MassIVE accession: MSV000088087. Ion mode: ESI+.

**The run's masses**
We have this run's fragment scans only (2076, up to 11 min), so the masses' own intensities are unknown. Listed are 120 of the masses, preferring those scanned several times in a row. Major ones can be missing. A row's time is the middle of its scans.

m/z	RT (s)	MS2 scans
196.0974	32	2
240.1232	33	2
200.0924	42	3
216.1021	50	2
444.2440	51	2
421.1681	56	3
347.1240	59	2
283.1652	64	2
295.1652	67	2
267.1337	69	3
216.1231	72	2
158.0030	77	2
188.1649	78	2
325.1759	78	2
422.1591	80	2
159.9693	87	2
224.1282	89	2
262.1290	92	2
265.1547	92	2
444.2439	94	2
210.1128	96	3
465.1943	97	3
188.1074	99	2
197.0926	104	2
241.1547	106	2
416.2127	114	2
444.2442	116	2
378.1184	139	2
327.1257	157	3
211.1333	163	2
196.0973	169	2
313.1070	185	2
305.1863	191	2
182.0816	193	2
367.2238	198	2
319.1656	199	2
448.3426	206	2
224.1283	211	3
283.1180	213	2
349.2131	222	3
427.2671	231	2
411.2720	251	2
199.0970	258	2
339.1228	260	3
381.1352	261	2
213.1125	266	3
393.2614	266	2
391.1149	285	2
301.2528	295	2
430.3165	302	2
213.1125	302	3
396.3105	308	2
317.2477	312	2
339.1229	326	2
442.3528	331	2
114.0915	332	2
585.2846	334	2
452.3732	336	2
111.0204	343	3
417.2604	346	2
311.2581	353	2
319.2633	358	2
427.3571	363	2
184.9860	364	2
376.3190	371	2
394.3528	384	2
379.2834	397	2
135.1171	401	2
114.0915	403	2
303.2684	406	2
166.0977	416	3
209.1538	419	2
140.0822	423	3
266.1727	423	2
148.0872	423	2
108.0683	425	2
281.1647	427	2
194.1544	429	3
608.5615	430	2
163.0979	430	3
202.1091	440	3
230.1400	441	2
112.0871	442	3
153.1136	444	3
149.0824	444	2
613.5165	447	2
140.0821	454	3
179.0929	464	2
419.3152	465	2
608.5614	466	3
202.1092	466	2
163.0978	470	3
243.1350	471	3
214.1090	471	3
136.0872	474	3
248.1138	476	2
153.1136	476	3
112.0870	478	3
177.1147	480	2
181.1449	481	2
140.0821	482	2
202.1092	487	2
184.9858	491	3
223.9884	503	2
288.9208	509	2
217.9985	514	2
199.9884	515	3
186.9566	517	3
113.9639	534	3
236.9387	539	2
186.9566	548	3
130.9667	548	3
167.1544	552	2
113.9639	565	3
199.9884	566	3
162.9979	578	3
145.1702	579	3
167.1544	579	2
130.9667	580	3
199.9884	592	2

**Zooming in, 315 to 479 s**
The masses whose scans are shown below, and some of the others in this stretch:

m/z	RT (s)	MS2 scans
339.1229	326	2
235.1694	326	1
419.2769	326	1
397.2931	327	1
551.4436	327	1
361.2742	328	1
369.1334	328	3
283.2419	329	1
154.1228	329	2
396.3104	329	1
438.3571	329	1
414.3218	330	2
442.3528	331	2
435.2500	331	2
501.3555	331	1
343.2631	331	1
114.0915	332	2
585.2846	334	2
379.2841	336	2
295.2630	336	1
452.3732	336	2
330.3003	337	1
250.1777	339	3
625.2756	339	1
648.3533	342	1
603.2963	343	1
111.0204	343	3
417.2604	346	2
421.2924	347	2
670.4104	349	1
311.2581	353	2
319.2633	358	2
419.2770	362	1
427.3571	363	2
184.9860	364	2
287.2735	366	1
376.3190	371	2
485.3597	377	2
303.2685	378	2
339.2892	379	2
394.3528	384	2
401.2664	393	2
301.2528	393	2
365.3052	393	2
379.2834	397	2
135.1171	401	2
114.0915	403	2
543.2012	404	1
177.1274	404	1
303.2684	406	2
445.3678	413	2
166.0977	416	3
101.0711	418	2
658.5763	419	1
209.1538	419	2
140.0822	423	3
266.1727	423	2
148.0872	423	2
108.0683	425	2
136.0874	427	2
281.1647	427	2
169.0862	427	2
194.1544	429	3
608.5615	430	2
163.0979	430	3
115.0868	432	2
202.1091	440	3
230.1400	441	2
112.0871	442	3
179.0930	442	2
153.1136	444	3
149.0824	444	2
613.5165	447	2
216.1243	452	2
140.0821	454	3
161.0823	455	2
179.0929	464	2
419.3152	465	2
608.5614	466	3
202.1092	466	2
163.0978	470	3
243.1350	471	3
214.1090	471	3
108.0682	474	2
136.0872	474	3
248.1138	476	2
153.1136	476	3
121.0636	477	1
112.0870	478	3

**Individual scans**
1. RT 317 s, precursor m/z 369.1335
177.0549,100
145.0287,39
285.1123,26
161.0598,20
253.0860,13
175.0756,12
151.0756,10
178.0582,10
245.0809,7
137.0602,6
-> Fragments: 285.1123 C17H17O4+, 177.0549 C10H9O3+, 145.0287 C9H5O2+. Likely curcumin, COc1cc(C=CC(=O)CC(=O)C=Cc2ccc(O)c(OC)c2)ccc1O (C21H20O6, [M+H]+).
Chance of each structure for C21H20O6 [M+H]+: 0.87 curcumin, COc1cc(C=CC(=O)CC(=O)C=Cc2ccc(O)c(OC)c2)ccc1O | 0.13 other

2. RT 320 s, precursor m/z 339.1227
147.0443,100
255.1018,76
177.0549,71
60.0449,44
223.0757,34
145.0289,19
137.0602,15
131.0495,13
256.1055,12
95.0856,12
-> Best structure, with high confidence: Demethoxycurcumin, COc1cc(C=CC(=O)CC(=O)C=Cc2ccc(O)cc2)ccc1O (C20H18O5, [M+H]+).
Chance of each structure for C20H18O5 [M+H]+: 0.95 Demethoxycurcumin, COc1cc(C=CC(=O)CC(=O)C=Cc2ccc(O)cc2)ccc1O | 0.05 other

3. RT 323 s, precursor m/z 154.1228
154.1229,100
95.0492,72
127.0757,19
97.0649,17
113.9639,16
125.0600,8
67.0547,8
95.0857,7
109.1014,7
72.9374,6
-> Peaks explained: 97.0649 C6H9O+, 95.0492 C6H7O+. Ion formula C9H16NO+; adduct and structure open.

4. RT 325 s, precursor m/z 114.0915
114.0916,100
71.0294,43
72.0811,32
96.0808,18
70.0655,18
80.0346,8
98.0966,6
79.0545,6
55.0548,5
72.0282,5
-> Precursor loses H2O to 96.0808, H2O + NH3 to 79.0545, C2H2O to 72.0811. Peaks explained: 96.0808 C6H10N+, 72.0811 C4H10N+. Ion formula C6H12NO+; adduct and structure open. Possibly formed in the source.

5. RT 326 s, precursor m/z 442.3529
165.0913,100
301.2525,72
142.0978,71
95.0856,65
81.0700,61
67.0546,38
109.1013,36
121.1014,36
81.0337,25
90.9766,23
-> Tentative composition C25H48NO5+. This ion alone may not settle the call.

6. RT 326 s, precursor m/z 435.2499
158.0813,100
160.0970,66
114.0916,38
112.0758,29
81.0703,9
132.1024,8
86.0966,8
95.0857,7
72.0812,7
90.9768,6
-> Tentative composition C24H31N6O2+. This scan alone may not settle the call.

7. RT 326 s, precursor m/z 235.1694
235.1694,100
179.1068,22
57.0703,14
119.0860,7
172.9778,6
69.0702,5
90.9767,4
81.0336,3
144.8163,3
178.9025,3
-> Assigned product ions: 179.1068 C11H15O2+, 119.0860 C9H11+, 81.0336 C5H5O+, 69.0702 C5H9+, 57.0703 C4H9+. Ion formula C15H23O2+; adduct and structure open.
Chance of each structure for C15H22O2 [M+H]+: 0.19 3,5-Ditert-butyl-4-hydroxybenzaldehyde, CC(C)(C)c1cc(C=O)cc(C(C)(C)C)c1O | 0.05 4-tert-butyl-2-ethyl-6-(methoxymethyl)benzaldehyde, CCc1cc(C(C)(C)C)cc(COC)c1C=O | 0.04 3,5-Di-tert-butylsalicylaldehyde, CC(C)(C)c1cc(C=O)c(O)c(C(C)(C)C)c1 | 0.72 other

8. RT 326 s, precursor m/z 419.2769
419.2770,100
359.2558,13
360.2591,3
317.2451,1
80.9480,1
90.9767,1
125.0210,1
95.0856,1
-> Peaks explained: 359.2558 C21H36NaO3+, 317.2451 C19H34NaO2+, 125.0210 C4H6NaO3+. C23H40NaO5+; most likely C23H40O5 as [M+Na]+. No structure assigned.
Chance of each structure for C23H40O5 [M+Na]+: 0.04 CCCCCC=CCC=CCCCCCCCC(=O)C(O)C(O)COC(C)=O | 0.03 C=CCCCCCCCC(OC(C)=O)C1CC(OC(C)=O)C(CCCCC)O1 | 0.03 CC(=O)OCC(O)CC(=O)CCCCCCCC=CCC=CCCCCCO (in silico) | 0.90 other

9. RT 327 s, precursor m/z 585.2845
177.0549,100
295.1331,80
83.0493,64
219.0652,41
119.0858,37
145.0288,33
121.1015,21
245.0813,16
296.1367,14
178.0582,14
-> C36H41O7+; most likely C36H40O7 as [M+H]+. No structure assigned.

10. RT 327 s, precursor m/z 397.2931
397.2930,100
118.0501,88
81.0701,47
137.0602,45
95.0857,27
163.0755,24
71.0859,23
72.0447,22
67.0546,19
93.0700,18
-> Ion formula C21H42NaO5+; adduct and structure open. This ion alone may not settle the call.

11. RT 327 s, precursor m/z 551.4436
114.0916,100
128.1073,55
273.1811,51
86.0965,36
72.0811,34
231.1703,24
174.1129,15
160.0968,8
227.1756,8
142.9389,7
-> Small ions: 174.1129 C8H16NO3+, 128.1073 C7H14NO+, 114.0916 C6H12NO+, 86.0965 C5H12N+, 72.0811 C4H10N+. Formula candidates: C32H59N2O5+ 0.15.

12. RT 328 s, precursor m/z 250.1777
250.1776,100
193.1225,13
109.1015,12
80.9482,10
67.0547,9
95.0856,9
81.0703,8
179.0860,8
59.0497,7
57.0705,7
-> Ion formula C13H25NNaO2+; adduct and structure open. This ion alone may not settle the call.

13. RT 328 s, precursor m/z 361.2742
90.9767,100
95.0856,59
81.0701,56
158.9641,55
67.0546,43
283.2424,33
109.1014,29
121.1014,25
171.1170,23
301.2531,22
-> Precursor loses C2H4O2 to 301.2531. Assigned product ions: 95.0856 C7H11+, 81.0701 C6H9+. Ion formula C23H37O3+; adduct and structure open.

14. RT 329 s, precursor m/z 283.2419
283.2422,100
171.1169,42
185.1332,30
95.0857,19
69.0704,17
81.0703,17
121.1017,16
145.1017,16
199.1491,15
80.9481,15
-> Tentative composition C21H31+.

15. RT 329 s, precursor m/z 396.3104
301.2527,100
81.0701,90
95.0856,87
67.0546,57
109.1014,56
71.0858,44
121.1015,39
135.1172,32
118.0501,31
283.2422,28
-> Fragment formulas: 301.2527 C21H33O+, 109.1014 C8H13+, 95.0856 C7H11+, 81.0701 C6H9+, 71.0858 C5H11+, 67.0546 C5H7+. Tentative composition C23H42NO4+.

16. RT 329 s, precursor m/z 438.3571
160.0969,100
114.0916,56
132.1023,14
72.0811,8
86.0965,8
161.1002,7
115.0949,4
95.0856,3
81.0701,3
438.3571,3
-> Assigned product ions: 160.0969 C7H14NO3+, 114.0916 C6H12NO+. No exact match. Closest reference: FA 19:1 amide of leucine ([M+H]+ 410.3629), shifted by +27.9949 (+CO). Formula C26H47NO4, [M+H]+. The link is tentative.

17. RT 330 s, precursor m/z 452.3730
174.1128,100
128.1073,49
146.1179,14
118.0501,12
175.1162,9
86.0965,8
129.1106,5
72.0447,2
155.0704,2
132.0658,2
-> Assigned product ions: 174.1128 C8H16NO3+, 128.1073 C7H14NO+, 86.0965 C5H12N+. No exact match. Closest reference: FA 19:1 amide of leucine ([M+H]+ 410.3629), shifted by +42.0106 (+C2H2O). Likely C27H49NO4, observed as [M+H]+. The link is tentative.

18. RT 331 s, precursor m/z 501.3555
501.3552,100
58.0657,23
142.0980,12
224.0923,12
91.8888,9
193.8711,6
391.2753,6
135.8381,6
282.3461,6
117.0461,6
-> Ion formula C29H50NaO5+; adduct and structure open. This ion alone may not settle the call.

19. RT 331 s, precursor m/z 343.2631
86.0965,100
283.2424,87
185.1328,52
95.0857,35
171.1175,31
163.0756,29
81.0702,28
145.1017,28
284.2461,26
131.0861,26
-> Precursor loses C2H4O2 to 283.2424. Small ions: 171.1175 C13H15+, 145.1017 C11H13+, 95.0857 C7H11+, 86.0965 C5H12N+, 81.0702 C6H9+.

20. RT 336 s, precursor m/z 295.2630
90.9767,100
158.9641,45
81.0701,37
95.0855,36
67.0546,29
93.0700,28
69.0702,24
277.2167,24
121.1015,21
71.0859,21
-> Ion formula C19H35O2+; adduct and structure open. Likely class: Fatty Acyls.

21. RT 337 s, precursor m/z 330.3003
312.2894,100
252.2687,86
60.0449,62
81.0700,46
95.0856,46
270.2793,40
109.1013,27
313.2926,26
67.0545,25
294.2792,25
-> Precursor loses H2O to 312.2894, 2 H2O to 294.2792, C2H4O2 to 270.2793. C19H40NO3+; most likely C19H39NO3 as [M+H]+. No structure assigned.

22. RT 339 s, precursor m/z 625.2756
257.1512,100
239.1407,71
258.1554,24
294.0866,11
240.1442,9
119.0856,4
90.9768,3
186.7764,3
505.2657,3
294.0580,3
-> C36H42NaO8+; most likely C36H42O8 as [M+Na]+. No structure assigned. This ion alone may not settle the call.

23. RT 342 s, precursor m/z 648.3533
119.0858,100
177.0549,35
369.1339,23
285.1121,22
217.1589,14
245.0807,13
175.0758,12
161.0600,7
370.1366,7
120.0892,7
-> Small ions: 119.0858 C9H11+.

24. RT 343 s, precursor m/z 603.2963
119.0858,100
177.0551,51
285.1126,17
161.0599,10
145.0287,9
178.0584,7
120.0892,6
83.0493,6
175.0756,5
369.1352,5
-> Tentatively Bisabolocurcumin Ether, COc1cc(C=CC(=O)C=C(O)C=Cc2ccc(OC3C=C(C)C(O)CC3C(C)CC(=O)C=C(C)C)c(OC)c2)ccc1O or a related isomer (C36H42O8, [M+H]+).
Chance of each structure for C36H42O8 [M+H]+: 0.26 Bisabolocurcumin Ether, COc1cc(C=CC(=O)C=C(O)C=Cc2ccc(OC3C=C(C)C(O)CC3C(C)CC(=O)C=C(C)C)c(OC)c2)ccc1O | 0.12 Terpecurcumin d, COc1cc(C=CC(=O)C=C(O)C=Cc2ccc(OC3CC(C(C)CC(=O)C=C(C)C)C=CC3(C)O)c(OC)c2)ccc1O | 0.06 Terpecurcumin f, COc1cc(C=CC(=O)C=C(O)C=Cc2ccc(OC3(C)C=CC(C(C)CC(=O)C=C(C)C)CC3O)c(OC)c2)ccc1O | 0.56 other

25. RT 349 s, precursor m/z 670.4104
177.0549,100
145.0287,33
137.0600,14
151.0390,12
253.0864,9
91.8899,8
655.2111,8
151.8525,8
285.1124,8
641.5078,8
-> Small ions: 137.0600 C8H9O2+.

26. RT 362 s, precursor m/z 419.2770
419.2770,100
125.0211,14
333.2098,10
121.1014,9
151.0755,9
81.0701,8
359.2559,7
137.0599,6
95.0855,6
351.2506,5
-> Precursor loses C2H4O2 to 359.2559. C23H40NaO5+; most likely C23H40O5 as [M+Na]+. No structure assigned. This ion alone may not settle the call.

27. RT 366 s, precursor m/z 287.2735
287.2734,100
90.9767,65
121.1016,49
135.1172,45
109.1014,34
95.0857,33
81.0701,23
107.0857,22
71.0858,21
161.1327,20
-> Tentative composition C21H35+. This ion alone may not settle the call.

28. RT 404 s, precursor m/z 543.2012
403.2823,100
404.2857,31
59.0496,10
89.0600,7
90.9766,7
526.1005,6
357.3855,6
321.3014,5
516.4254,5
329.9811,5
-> Small ions: 89.0600 C4H9O2+, 59.0496 C3H7O+.

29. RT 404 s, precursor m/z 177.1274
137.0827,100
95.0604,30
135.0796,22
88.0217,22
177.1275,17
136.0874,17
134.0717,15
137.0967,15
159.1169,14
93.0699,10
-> Precursor loses H2O to 159.1169, C3H6 to 135.0796. Tentative composition C12H17O+. Some main peaks are unassigned, so the spectrum may be mixed.

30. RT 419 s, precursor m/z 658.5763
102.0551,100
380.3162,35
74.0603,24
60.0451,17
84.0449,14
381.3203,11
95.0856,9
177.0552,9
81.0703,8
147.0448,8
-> Formula candidates: C42H76NO4+ 0.83. If C42H76NO4+: assigned ions: 380.3162 C23H42NO3+, 177.0552 C10H9O3+, 147.0448 C9H7O2+, 95.0856 C7H11+, 81.0703 C6H9+.

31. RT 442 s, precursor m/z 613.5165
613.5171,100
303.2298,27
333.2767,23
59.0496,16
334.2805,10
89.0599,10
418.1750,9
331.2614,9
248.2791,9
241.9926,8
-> C38H70NaO4+; most likely C38H70O4 as [M+Na]+. No structure assigned. This scan alone may not settle the call.
Chance of each structure for C38H70O4 [M+Na]+: 0.13 CCCCCCCCC=CCCCCCCCCCC(=O)OC(CC=CCCCCCCCC(=O)O)CCCCCC | 0.08 FAHFA 38:2, CCCCCCCCC=CCCCCCCCCCC(=O)OC(C=CCCCCCCCC)CCCCCCC(=O)O | 0.07 9-[(9Z,12Z)-octadeca-9,12-dienoyl]oxyicosanoic acid, CCCCCC=CCC=CCCCCCCCC(=O)OC(CCCCCCCCCCC)CCCCCCCC(=O)O | 0.06 14-[(9Z,12Z)-octadeca-9,12-dienoyl]oxyicosanoic acid, CCCCCC=CCC=CCCCCCCCC(=O)OC(CCCCCC)CCCCCCCCCCCCC(=O)O | 0.05 10-[(9Z,12Z)-octadeca-9,12-dienoyl]oxyicosanoic acid, CCCCCC=CCC=CCCCCCCCC(=O)OC(CCCCCCCCCC)CCCCCCCCC(=O)O | 0.61 other

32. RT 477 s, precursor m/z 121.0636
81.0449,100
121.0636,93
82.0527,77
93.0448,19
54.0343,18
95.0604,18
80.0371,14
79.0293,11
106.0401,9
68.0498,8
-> Small ions: 106.0401 C5H4N3+, 93.0448 C5H5N2+, 81.0449 C4H5N2+, 79.0293 C4H3N2+, 54.0343 C3H4N+.

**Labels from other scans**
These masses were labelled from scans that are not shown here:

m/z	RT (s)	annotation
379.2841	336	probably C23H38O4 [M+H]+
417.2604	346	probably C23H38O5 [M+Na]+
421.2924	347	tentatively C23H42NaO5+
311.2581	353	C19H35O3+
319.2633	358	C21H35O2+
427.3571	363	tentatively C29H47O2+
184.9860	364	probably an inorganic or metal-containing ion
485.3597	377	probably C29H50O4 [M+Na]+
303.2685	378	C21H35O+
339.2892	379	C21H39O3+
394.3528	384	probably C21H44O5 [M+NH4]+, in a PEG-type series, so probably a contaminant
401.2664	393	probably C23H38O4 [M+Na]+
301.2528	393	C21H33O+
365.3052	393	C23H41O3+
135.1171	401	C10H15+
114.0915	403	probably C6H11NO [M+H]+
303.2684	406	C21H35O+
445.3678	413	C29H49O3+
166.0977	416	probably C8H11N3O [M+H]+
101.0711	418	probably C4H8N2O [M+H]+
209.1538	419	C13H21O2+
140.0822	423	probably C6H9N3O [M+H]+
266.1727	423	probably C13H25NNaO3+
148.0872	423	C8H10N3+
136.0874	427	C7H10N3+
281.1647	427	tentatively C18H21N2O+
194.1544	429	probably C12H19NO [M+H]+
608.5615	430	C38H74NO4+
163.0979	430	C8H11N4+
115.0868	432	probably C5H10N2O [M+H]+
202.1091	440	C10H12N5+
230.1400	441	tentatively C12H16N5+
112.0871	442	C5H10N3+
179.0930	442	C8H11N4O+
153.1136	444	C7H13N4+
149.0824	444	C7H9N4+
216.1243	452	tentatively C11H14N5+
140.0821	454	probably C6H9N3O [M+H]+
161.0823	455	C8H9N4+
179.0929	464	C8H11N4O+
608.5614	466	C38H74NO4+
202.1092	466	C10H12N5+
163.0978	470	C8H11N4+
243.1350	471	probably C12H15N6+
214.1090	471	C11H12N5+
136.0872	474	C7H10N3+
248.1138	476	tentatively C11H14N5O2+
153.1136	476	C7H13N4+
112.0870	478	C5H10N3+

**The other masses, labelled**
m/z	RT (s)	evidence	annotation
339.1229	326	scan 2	Demethoxycurcumin, C20H18O5 [M+H]+
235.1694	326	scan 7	C15H23O2+
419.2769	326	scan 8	probably C23H40O5 [M+Na]+
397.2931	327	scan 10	probably C21H42NaO5+
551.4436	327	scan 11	unknown
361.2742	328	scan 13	C23H37O3+
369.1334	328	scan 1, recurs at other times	likely curcumin, C21H20O6 [M+H]+ (perhaps background, or a peak's tail)
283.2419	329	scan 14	tentatively C21H31+
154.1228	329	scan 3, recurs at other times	C9H16NO+ (perhaps background, or a peak's tail)
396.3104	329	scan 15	tentatively C23H42NO4+
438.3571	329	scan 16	probably C26H47NO4 [M+H]+
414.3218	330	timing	probably [M+NH4]+ of the molecule that gives 419.2769 (C23H40O5)
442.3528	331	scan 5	tentatively C25H48NO5+
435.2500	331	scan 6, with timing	tentatively C24H31N6O2+, though it may just be [M+K]+ of the molecule that gives 419.2769 (C23H40O5)
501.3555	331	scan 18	probably C29H50NaO5+
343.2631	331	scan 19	unknown
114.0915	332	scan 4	C6H12NO+
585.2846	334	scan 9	probably C36H40O7 [M+H]+
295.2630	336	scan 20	C19H35O2+
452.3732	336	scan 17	probably C27H49NO4 [M+H]+
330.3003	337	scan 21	probably C19H39NO3 [M+H]+
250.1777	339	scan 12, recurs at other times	probably C13H25NNaO2+ (perhaps background, or a peak's tail)
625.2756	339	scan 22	probably C36H42O8 [M+Na]+
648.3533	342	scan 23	unknown
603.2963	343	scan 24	tentatively Bisabolocurcumin Ether or an isomer, C36H42O8 [M+H]+
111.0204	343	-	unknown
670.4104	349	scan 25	unknown
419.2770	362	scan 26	probably C23H40O5 [M+Na]+
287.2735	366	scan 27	tentatively C21H35+
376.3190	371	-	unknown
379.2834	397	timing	probably [M+H]+ of the molecule that gives 401.2664 (C23H38O4)
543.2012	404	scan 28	unknown
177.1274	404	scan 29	tentatively C12H17O+ (the spectrum may be mixed)
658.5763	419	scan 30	unknown
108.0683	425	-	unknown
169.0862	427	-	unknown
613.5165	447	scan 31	probably C38H70O4 [M+Na]+
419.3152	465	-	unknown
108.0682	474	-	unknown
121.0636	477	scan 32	unknown

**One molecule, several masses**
- At 326 s, 2 masses probably come from one molecule, C23H40O5: 419.2769 [M+Na]+ and 414.3218 [M+NH4]+.
- At 393 s, 2 masses probably come from one molecule, C23H38O4: 401.2664 [M+Na]+ and 379.2834 [M+H]+.